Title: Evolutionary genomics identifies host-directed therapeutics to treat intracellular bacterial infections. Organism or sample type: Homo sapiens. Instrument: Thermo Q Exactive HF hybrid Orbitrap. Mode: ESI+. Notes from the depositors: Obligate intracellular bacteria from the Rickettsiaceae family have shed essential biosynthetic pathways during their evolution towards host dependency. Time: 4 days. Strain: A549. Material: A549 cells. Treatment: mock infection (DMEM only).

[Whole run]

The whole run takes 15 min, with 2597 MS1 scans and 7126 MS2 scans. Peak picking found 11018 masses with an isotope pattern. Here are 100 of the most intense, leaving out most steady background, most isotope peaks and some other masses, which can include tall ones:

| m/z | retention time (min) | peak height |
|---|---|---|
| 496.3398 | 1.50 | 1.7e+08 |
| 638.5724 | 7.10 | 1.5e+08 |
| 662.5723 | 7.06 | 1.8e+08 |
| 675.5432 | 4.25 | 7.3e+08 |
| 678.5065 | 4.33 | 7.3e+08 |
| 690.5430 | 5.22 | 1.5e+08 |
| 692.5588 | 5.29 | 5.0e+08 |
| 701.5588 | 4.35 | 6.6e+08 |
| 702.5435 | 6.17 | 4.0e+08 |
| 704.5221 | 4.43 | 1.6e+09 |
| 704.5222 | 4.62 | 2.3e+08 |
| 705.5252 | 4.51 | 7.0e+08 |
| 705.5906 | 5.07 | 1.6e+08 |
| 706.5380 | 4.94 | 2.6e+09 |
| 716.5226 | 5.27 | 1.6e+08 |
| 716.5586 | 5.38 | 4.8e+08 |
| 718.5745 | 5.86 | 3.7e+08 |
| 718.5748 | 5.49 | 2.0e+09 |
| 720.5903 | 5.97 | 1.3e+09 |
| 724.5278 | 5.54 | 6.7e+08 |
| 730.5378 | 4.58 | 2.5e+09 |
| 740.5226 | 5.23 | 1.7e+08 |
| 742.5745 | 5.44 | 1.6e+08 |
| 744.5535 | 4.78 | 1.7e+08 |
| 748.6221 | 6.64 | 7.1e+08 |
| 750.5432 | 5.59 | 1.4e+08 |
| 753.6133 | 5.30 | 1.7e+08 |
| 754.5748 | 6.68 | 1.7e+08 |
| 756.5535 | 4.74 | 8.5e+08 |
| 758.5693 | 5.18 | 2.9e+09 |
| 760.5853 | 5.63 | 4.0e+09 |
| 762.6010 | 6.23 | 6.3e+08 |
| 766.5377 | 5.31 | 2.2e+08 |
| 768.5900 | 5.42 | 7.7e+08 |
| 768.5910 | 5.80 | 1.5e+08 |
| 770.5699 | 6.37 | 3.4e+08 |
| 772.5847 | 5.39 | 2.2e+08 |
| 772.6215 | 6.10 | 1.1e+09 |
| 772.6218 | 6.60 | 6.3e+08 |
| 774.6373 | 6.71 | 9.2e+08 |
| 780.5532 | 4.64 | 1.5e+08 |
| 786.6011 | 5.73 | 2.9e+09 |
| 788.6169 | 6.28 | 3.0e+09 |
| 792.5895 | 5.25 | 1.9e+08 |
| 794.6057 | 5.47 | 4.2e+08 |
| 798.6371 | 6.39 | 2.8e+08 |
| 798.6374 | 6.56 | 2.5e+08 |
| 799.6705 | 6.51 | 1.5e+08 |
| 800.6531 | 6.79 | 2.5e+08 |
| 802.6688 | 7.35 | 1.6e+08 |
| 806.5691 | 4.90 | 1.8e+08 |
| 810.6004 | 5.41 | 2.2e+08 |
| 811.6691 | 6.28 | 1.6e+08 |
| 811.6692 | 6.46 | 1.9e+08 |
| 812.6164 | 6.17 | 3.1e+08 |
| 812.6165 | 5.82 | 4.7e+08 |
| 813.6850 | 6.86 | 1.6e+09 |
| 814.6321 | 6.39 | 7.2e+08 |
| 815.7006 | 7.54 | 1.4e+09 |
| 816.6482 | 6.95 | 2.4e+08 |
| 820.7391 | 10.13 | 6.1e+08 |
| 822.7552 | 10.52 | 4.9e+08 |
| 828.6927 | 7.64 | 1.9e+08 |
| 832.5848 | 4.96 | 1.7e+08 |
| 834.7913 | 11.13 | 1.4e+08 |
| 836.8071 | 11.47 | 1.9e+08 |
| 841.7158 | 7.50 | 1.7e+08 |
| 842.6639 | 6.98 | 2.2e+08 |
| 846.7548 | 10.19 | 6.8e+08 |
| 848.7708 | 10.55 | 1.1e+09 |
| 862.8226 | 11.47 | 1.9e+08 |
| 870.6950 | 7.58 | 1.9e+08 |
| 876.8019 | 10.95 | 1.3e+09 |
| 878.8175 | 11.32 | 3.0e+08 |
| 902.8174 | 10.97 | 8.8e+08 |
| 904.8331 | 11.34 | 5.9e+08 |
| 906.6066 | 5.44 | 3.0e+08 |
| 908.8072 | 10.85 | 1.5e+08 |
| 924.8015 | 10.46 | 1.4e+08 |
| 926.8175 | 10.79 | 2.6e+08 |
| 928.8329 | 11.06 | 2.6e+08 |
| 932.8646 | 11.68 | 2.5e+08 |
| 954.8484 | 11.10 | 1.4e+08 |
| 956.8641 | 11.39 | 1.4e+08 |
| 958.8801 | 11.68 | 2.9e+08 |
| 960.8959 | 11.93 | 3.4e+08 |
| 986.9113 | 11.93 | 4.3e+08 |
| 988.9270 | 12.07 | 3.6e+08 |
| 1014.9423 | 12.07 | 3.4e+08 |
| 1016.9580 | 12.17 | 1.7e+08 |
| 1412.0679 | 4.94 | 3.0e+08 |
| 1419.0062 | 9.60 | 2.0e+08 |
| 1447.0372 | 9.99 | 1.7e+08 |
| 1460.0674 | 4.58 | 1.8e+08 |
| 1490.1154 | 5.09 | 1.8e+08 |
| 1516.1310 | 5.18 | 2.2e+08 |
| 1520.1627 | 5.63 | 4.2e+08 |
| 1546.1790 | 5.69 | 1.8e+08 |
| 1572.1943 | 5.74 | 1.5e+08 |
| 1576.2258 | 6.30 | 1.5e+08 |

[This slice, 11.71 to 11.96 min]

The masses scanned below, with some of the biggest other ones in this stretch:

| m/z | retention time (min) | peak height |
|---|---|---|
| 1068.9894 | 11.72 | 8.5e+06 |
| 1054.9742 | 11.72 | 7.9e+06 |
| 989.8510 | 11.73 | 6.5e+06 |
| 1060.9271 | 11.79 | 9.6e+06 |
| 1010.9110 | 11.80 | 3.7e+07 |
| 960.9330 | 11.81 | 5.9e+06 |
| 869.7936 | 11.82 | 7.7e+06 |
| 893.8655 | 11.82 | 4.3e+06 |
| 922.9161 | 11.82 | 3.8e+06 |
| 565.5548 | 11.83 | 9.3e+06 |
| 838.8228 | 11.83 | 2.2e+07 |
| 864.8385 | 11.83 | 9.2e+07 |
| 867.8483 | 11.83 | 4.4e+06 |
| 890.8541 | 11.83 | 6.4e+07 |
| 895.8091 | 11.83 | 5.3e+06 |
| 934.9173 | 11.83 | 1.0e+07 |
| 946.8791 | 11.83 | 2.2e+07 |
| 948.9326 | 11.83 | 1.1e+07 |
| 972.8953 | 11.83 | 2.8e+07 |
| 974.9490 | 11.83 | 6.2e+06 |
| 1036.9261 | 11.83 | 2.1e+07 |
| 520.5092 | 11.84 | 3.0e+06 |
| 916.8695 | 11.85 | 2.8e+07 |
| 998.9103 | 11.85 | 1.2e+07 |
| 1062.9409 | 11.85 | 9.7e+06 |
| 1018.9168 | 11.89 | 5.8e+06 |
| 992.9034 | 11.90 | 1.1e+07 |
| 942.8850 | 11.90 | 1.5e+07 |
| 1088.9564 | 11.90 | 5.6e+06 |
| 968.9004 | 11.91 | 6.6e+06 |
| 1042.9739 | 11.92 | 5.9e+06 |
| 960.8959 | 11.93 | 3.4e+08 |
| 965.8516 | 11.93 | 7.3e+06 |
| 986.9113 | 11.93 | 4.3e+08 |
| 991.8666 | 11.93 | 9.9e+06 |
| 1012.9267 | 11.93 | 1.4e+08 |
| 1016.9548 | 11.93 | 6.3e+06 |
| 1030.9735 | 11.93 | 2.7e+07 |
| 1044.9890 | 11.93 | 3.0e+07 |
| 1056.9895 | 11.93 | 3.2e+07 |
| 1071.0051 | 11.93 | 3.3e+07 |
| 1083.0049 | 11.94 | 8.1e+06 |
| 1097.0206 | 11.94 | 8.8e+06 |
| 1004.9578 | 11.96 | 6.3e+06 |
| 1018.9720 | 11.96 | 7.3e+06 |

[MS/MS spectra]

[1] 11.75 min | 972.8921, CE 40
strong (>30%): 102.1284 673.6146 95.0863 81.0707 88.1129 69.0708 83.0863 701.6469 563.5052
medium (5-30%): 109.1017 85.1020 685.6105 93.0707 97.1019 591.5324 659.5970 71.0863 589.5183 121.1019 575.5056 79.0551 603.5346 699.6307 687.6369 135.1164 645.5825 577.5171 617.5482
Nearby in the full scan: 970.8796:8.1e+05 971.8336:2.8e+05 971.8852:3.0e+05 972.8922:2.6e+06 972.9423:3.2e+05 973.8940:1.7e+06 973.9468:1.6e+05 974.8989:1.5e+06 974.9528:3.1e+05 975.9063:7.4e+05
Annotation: Composition C62H118NO6+; not identified further. Estimated probability 0.98. Class: Glycerolipids.
Annotated peaks: 69.0708 C5H9+ | 71.0863 C5H11+ | 79.0551 C6H7+ | 81.0707 C6H9+ | 83.0863 C6H11+ | 85.1020 C6H13+ | 93.0707 C7H9+ | 95.0863 C7H11+ | 97.1019 C7H13+ | 109.1017 C8H13+ | 121.1019 C9H13+ | 563.5052 C36H67O4+ | 575.5056 C37H67O4+ | 699.6307 C46H83O4+ | 701.6469 C46H85O4+

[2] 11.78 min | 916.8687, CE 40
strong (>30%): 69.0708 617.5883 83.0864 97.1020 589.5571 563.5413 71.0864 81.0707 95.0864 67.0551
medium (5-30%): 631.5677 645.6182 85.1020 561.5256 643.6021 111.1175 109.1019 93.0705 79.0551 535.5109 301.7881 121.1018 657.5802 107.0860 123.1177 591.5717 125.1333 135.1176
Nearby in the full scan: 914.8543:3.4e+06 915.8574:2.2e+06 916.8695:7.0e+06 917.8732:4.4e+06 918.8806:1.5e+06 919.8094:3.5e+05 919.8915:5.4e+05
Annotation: Likely formula C59H110O5 ([M+NH4]+, ion C59H114NO5+). Estimated probability 0.92. Class: Glycerolipids.
Annotated peaks: 67.0551 C5H7+ | 69.0708 C5H9+ | 71.0864 C5H11+ | 79.0551 C6H7+ | 81.0707 C6H9+ | 83.0864 C6H11+ | 85.1020 C6H13+ | 93.0705 C7H9+ | 95.0864 C7H11+ | 97.1020 C7H13+ | 107.0860 C8H11+ | 109.1019 C8H13+ | 111.1175 C8H15+ | 121.1018 C9H13+ | 123.1177 C9H15+ | 125.1333 C9H17+ | 135.1176 C10H15+ | 535.5109 C35H67O3+ | 563.5413 C37H71O3+ | 589.5571 C39H73O3+ | 631.5677 C41H75O4+

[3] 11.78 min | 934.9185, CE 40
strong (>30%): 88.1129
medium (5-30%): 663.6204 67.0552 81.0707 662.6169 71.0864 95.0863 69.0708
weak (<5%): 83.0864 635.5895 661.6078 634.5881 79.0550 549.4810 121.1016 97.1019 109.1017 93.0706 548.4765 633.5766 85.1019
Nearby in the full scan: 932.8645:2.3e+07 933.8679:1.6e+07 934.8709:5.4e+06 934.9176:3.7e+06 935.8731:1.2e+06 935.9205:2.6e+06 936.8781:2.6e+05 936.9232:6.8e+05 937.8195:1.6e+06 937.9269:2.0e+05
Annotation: By mass alone: 95.0863 C7H11+, 88.1129 C5H14N+, 81.0707 C6H9+, 71.0864 C5H11+, 69.0708 C5H9+, 67.0552 C5H7+. The spectrum may be mixed.

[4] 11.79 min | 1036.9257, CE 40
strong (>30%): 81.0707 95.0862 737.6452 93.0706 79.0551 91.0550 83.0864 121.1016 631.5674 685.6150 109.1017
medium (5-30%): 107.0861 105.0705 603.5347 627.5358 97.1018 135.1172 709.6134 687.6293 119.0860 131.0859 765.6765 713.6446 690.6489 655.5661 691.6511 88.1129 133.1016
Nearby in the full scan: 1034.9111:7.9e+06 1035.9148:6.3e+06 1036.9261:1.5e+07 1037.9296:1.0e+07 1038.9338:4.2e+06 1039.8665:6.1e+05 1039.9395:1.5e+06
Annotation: Composition C67H122NO6+; not identified further. Estimated probability 0.92. Class: Glycerolipids.
Annotated peaks: 79.0551 C6H7+ | 81.0707 C6H9+ | 83.0864 C6H11+ | 91.0550 C7H7+ | 93.0706 C7H9+ | 95.0862 C7H11+ | 97.1018 C7H13+ | 105.0705 C8H9+ | 107.0861 C8H11+ | 109.1017 C8H13+ | 119.0860 C9H11+ | 121.1016 C9H13+ | 131.0859 C10H11+ | 133.1016 C10H13+ | 135.1172 C10H15+ | 685.6150 C45H81O4+

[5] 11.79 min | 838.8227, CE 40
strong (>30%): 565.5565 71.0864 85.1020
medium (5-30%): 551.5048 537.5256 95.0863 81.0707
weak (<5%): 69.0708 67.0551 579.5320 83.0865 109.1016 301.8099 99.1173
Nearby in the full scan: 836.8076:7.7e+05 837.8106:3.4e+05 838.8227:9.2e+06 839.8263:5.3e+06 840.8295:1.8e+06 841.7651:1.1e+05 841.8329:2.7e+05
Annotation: Composition C53H108NO5+; not identified further. Estimated probability 0.98. Class: Glycerolipids.
Annotated peaks: 67.0551 C5H7+ | 69.0708 C5H9+ | 71.0864 C5H11+ | 81.0707 C6H9+ | 83.0865 C6H11+ | 85.1020 C6H13+ | 95.0863 C7H11+ | 537.5256 C35H69O3+

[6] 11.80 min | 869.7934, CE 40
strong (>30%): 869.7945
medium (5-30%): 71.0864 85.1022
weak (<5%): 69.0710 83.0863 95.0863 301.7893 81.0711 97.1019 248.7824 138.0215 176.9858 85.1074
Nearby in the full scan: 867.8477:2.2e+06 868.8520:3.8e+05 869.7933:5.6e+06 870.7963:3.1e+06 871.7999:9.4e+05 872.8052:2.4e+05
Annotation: Tentative composition C55H106NaO5+. Estimated probability 0.50.
Annotated peaks: 69.0710 C5H9+ | 71.0864 C5H11+ | 81.0711 C6H9+ | 83.0863 C6H11+ | 85.1022 C6H13+ | 95.0863 C7H11+ | 97.1019 C7H13+ | 869.7945 C55H106NaO5+ precursor

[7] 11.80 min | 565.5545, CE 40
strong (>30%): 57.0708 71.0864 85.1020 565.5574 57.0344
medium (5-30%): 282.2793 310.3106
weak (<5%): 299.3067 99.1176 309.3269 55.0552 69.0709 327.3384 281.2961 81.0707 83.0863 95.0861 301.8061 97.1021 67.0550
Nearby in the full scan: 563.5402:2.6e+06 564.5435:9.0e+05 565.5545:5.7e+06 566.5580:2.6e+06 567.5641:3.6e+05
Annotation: Formula candidates: C37H73O3+ 0.52. Top candidate: [M+H]+ of C37H72O3. Under C37H73O3+: fragments: 99.1176 C7H15+, 85.1020 C6H13+, 81.0707 C6H9+, 71.0864 C5H11+, 69.0709 C5H9+, 57.0708 C4H9+, 57.0344 C3H5O+, 55.0552 C4H7+.

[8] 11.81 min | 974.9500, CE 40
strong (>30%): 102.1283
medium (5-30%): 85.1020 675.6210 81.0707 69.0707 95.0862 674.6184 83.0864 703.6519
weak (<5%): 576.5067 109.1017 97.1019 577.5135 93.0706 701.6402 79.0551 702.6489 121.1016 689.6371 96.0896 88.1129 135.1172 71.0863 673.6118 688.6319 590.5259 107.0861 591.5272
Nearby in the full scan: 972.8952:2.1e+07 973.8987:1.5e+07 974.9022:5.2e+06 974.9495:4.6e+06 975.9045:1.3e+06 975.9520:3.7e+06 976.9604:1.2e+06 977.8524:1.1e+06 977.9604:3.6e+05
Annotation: By mass alone: 102.1283 C6H16N+, 95.0862 C7H11+, 85.1020 C6H13+, 83.0864 C6H11+, 81.0707 C6H9+, 69.0707 C5H9+. The spectrum may be mixed.

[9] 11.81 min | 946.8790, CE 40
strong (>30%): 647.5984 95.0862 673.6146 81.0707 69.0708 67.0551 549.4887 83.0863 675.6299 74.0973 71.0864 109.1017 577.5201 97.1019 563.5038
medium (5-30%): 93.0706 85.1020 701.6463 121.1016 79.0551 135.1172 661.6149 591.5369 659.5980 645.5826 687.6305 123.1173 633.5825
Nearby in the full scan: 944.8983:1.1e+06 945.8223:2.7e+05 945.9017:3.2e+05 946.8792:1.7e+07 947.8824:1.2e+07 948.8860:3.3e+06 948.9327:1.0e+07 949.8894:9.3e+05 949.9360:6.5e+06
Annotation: Composition C60H116NO6+; not identified further. Estimated probability 0.98. Class: Glycerolipids.
Annotated peaks: 67.0551 C5H7+ | 69.0708 C5H9+ | 71.0864 C5H11+ | 79.0551 C6H7+ | 81.0707 C6H9+ | 83.0863 C6H11+ | 85.1020 C6H13+ | 93.0706 C7H9+ | 95.0862 C7H11+ | 97.1019 C7H13+ | 109.1017 C8H13+ | 121.1016 C9H13+ | 123.1173 C9H15+ | 135.1172 C10H15+ | 591.5369 C38H71O4+ | 661.6149 C43H81O4+ | 687.6305 C45H83O4+ | 701.6463 C46H85O4+

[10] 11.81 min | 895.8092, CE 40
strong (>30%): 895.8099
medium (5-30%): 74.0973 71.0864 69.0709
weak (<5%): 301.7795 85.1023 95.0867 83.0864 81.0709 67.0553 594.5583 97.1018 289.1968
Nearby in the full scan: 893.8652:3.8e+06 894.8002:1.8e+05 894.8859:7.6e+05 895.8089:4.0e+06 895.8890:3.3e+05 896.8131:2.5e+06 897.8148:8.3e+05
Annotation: Composition C57H108NaO5+; not identified further. Another ion of the same compound would help confirm this.

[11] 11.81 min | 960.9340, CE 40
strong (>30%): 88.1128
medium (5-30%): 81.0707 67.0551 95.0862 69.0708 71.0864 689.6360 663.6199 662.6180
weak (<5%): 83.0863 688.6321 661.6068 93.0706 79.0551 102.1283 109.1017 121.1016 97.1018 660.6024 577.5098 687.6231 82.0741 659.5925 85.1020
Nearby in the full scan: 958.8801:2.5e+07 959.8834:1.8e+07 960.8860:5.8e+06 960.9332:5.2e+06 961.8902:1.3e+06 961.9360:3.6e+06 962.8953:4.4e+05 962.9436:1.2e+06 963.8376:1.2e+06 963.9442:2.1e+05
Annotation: By mass alone: 95.0862 C7H11+, 88.1128 C5H14N+, 81.0707 C6H9+, 71.0864 C5H11+, 69.0708 C5H9+, 67.0551 C5H7+. The spectrum may be mixed.

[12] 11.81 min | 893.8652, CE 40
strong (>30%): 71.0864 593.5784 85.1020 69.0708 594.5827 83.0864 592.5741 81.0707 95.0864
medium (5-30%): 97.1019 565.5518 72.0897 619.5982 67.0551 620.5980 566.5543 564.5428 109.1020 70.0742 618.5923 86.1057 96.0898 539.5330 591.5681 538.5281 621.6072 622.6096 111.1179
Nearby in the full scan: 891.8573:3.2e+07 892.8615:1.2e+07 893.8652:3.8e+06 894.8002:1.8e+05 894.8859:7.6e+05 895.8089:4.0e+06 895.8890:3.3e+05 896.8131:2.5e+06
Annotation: Tentative composition C56H113N2O5+. Another ion of the same compound would help confirm this. Estimated probability 0.84.
Annotated peaks: 67.0551 C5H7+ | 69.0708 C5H9+ | 71.0864 C5H11+ | 81.0707 C6H9+ | 83.0864 C6H11+ | 85.1020 C6H13+ | 95.0864 C7H11+ | 97.1019 C7H13+ | 109.1020 C8H13+ | 111.1179 C8H15+ | 566.5543 C36H72NO3+

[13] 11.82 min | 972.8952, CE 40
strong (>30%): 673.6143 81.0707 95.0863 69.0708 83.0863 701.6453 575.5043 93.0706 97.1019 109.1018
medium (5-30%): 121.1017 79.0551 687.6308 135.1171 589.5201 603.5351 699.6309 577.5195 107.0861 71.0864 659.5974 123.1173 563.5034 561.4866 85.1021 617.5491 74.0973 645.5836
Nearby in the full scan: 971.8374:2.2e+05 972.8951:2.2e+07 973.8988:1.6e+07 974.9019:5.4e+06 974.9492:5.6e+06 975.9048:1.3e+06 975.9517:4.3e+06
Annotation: triacylglycerol; TG 59:3; C62H114O6; [M+NH4]+. Only the total of carbons and double bonds is known.
Annotated peaks: 69.0708 C5H9+ | 71.0864 C5H11+ | 74.0973 C4H12N+ | 79.0551 C6H7+ | 81.0707 C6H9+ | 83.0863 C6H11+ | 85.1021 C6H13+ | 93.0706 C7H9+ | 95.0863 C7H11+ | 97.1019 C7H13+ | 107.0861 C8H11+ | 109.1018 C8H13+ | 121.1017 C9H13+ | 123.1173 C9H15+ | 135.1171 C10H15+ | 645.5836 C42H77O4+ | 687.6308 C45H83O4+ | 699.6309 C46H83O4+

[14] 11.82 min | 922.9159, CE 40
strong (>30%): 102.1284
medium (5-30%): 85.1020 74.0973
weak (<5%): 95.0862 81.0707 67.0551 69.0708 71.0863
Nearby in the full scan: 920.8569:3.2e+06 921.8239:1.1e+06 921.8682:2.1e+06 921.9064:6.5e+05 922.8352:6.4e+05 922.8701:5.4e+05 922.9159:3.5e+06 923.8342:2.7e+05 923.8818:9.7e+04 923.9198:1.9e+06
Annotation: By mass alone: 102.1284 C6H16N+, 85.1020 C6H13+, 74.0973 C4H12N+.

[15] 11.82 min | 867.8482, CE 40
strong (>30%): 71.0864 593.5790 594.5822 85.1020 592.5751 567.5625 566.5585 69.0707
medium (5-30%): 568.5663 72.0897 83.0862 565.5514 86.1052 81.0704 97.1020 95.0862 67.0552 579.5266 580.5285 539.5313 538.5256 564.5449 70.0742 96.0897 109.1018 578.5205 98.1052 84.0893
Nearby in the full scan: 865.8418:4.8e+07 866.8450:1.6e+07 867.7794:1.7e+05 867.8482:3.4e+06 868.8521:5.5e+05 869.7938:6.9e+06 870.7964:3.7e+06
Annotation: Tentative composition C54H111N2O5+. Another ion of the same compound would help confirm this. Estimated probability 0.80.
Annotated peaks: 67.0552 C5H7+ | 69.0707 C5H9+ | 71.0864 C5H11+ | 81.0704 C6H9+ | 83.0862 C6H11+ | 85.1020 C6H13+ | 95.0862 C7H11+ | 97.1020 C7H13+ | 109.1018 C8H13+

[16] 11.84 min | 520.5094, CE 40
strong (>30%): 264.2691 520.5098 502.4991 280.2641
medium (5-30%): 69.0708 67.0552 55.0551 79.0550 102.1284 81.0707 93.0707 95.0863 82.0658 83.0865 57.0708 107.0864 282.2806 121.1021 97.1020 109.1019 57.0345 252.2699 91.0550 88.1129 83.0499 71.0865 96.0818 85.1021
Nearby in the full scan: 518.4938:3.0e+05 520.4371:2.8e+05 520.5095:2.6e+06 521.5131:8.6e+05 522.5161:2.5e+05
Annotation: The fragments point to ceramide: Cer 18:1;O2/16:0, C34H67NO3, [M+H-H2O]+.
Annotated peaks: 55.0551 C4H7+ | 57.0345 C3H5O+ | 57.0708 C4H9+ | 67.0552 C5H7+ | 69.0708 C5H9+ | 71.0865 C5H11+ | 79.0550 C6H7+ | 81.0707 C6H9+ | 82.0658 C5H8N+ | 83.0499 C5H7O+ | 83.0865 C6H11+ | 85.1021 C6H13+ | 88.1129 C5H14N+ | 91.0550 C7H7+ | 93.0707 C7H9+ | 95.0863 C7H11+ | 96.0818 C6H10N+ | 97.1020 C7H13+ | 102.1284 C6H16N+ | 107.0864 C8H11+ | 109.1019 C8H13+ | 121.1021 C9H13+ | 252.2699 C17H34N+ | 282.2806 C18H36NO+ | 520.5098 C34H66NO2+ precursor

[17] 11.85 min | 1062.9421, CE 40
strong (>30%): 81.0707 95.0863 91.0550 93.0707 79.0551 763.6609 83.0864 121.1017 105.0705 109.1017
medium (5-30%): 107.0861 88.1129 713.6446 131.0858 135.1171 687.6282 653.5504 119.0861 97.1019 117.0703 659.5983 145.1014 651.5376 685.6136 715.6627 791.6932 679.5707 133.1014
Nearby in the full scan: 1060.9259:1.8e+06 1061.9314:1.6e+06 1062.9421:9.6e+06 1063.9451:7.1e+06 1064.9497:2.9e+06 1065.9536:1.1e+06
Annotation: Composition C69H124NO6+; not identified further. Estimated probability 0.93. Class: Glycerolipids.
Annotated peaks: 79.0551 C6H7+ | 81.0707 C6H9+ | 83.0864 C6H11+ | 91.0550 C7H7+ | 93.0707 C7H9+ | 95.0863 C7H11+ | 97.1019 C7H13+ | 105.0705 C8H9+ | 107.0861 C8H11+ | 109.1017 C8H13+ | 117.0703 C9H9+ | 119.0861 C9H11+ | 121.1017 C9H13+ | 131.0858 C10H11+ | 133.1014 C10H13+ | 135.1171 C10H15+ | 145.1014 C11H13+ | 651.5376 C43H71O4+ | 679.5707 C45H75O4+ | 715.6627 C47H87O4+

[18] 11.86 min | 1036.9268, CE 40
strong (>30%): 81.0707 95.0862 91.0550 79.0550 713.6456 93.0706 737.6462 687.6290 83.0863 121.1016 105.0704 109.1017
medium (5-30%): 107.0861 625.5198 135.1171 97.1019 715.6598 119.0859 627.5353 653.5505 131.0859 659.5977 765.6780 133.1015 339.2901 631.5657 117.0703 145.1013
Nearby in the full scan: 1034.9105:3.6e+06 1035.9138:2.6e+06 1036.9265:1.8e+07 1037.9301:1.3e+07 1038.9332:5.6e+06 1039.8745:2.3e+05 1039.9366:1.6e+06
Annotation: Tentative composition C67H122NO6+.
Annotated peaks: 79.0550 C6H7+ | 81.0707 C6H9+ | 83.0863 C6H11+ | 91.0550 C7H7+ | 93.0706 C7H9+ | 95.0862 C7H11+ | 97.1019 C7H13+ | 105.0704 C8H9+ | 107.0861 C8H11+ | 109.1017 C8H13+ | 117.0703 C9H9+ | 119.0859 C9H11+ | 121.1016 C9H13+ | 131.0859 C10H11+ | 133.1015 C10H13+ | 135.1171 C10H15+ | 145.1013 C11H13+ | 765.6780 C51H89O4+

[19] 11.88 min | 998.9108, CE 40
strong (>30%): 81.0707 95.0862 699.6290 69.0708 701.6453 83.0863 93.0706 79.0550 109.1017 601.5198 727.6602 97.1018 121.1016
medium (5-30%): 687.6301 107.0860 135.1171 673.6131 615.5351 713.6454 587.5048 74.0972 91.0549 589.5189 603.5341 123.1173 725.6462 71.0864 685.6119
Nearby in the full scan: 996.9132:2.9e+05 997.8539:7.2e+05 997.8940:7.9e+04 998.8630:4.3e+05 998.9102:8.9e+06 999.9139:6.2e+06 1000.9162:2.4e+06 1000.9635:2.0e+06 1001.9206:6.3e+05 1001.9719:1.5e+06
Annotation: Composition C64H120NO6+; not identified further. Estimated probability 0.92. Class: Glycerolipids.
Annotated peaks: 69.0708 C5H9+ | 71.0864 C5H11+ | 79.0550 C6H7+ | 81.0707 C6H9+ | 83.0863 C6H11+ | 91.0549 C7H7+ | 93.0706 C7H9+ | 95.0862 C7H11+ | 97.1018 C7H13+ | 107.0860 C8H11+ | 109.1017 C8H13+ | 121.1016 C9H13+ | 123.1173 C9H15+ | 135.1171 C10H15+ | 725.6462 C48H85O4+

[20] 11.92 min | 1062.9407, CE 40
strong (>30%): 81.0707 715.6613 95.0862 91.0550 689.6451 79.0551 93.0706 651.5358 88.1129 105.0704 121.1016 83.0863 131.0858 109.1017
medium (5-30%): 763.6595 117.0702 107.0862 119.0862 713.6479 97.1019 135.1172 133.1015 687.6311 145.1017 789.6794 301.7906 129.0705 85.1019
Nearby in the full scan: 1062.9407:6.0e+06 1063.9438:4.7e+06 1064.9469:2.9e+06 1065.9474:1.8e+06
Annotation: Composition C69H124NO6+; not identified further. Estimated probability 0.93. Class: Glycerolipids.
Annotated peaks: 79.0551 C6H7+ | 81.0707 C6H9+ | 83.0863 C6H11+ | 85.1019 C6H13+ | 91.0550 C7H7+ | 93.0706 C7H9+ | 95.0862 C7H11+ | 97.1019 C7H13+ | 105.0704 C8H9+ | 107.0862 C8H11+ | 109.1017 C8H13+ | 117.0702 C9H9+ | 119.0862 C9H11+ | 121.1016 C9H13+ | 129.0705 C10H9+ | 131.0858 C10H11+ | 133.1015 C10H13+ | 135.1172 C10H15+ | 145.1017 C11H13+ | 687.6311 C45H83O4+ | 713.6479 C47H85O4+ | 789.6794 C53H89O4+

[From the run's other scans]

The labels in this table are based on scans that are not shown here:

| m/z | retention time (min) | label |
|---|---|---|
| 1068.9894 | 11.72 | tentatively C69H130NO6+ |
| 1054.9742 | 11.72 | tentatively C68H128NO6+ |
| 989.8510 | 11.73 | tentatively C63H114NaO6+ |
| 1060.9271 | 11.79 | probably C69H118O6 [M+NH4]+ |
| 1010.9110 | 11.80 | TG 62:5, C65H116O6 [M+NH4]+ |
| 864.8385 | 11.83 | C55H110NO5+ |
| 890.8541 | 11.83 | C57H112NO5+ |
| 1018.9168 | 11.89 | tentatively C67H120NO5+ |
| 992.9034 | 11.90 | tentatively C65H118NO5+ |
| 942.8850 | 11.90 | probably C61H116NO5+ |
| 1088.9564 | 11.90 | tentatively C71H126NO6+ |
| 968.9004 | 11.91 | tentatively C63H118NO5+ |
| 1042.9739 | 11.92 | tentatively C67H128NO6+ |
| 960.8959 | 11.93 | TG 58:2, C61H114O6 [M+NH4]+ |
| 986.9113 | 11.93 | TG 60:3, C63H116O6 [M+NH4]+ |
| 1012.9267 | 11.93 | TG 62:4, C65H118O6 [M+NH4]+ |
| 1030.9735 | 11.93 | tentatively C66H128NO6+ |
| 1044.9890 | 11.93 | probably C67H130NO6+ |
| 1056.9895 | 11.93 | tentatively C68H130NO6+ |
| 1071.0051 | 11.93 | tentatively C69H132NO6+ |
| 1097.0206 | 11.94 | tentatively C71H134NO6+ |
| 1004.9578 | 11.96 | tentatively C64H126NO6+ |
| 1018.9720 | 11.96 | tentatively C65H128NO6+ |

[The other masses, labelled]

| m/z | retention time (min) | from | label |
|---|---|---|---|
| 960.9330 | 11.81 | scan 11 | unknown |
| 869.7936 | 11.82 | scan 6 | tentatively C55H106NaO5+ |
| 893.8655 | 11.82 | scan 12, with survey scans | probably an isotope peak of 890.8541, and not the ion that its scan alone suggests |
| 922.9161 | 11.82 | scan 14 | unknown |
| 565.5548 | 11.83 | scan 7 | unknown |
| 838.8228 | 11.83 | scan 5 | C53H108NO5+ |
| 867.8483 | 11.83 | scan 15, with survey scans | probably an isotope peak of 864.8385, and not the ion that its scan alone suggests |
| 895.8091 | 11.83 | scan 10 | probably C57H108NaO5+ |
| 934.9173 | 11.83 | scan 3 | unknown |
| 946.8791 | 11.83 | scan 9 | C60H116NO6+ |
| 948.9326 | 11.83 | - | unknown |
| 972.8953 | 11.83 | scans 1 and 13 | TG 59:3, C62H114O6 [M+NH4]+ |
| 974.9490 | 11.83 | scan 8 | unknown |
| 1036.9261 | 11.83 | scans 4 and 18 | C67H122NO6+ |
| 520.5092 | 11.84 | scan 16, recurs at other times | Cer 18:1;O2/16:0, C34H67NO3 [M+H-H2O]+ (perhaps background, or a peak's tail) |
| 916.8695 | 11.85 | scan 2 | probably C59H110O5 [M+NH4]+ |
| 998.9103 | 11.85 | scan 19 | C64H120NO6+ |
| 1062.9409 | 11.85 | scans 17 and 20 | C69H124NO6+ |
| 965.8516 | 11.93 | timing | probably [M+Na]+ of the molecule that gives 960.8959 (TG 58:2) |
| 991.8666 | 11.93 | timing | probably [M+Na]+ of the molecule that gives 986.9113 (TG 60:3) |
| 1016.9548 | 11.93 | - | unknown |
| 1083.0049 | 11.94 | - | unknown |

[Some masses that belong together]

- At 11.93 min, 2 masses probably come from one molecule, TG 60:3 (C63H116O6): 986.9113 [M+NH4]+ and 991.8666 [M+Na]+.
- At 11.93 min, 2 masses probably come from one molecule, TG 58:2 (C61H114O6): 960.8959 [M+NH4]+ and 965.8516 [M+Na]+.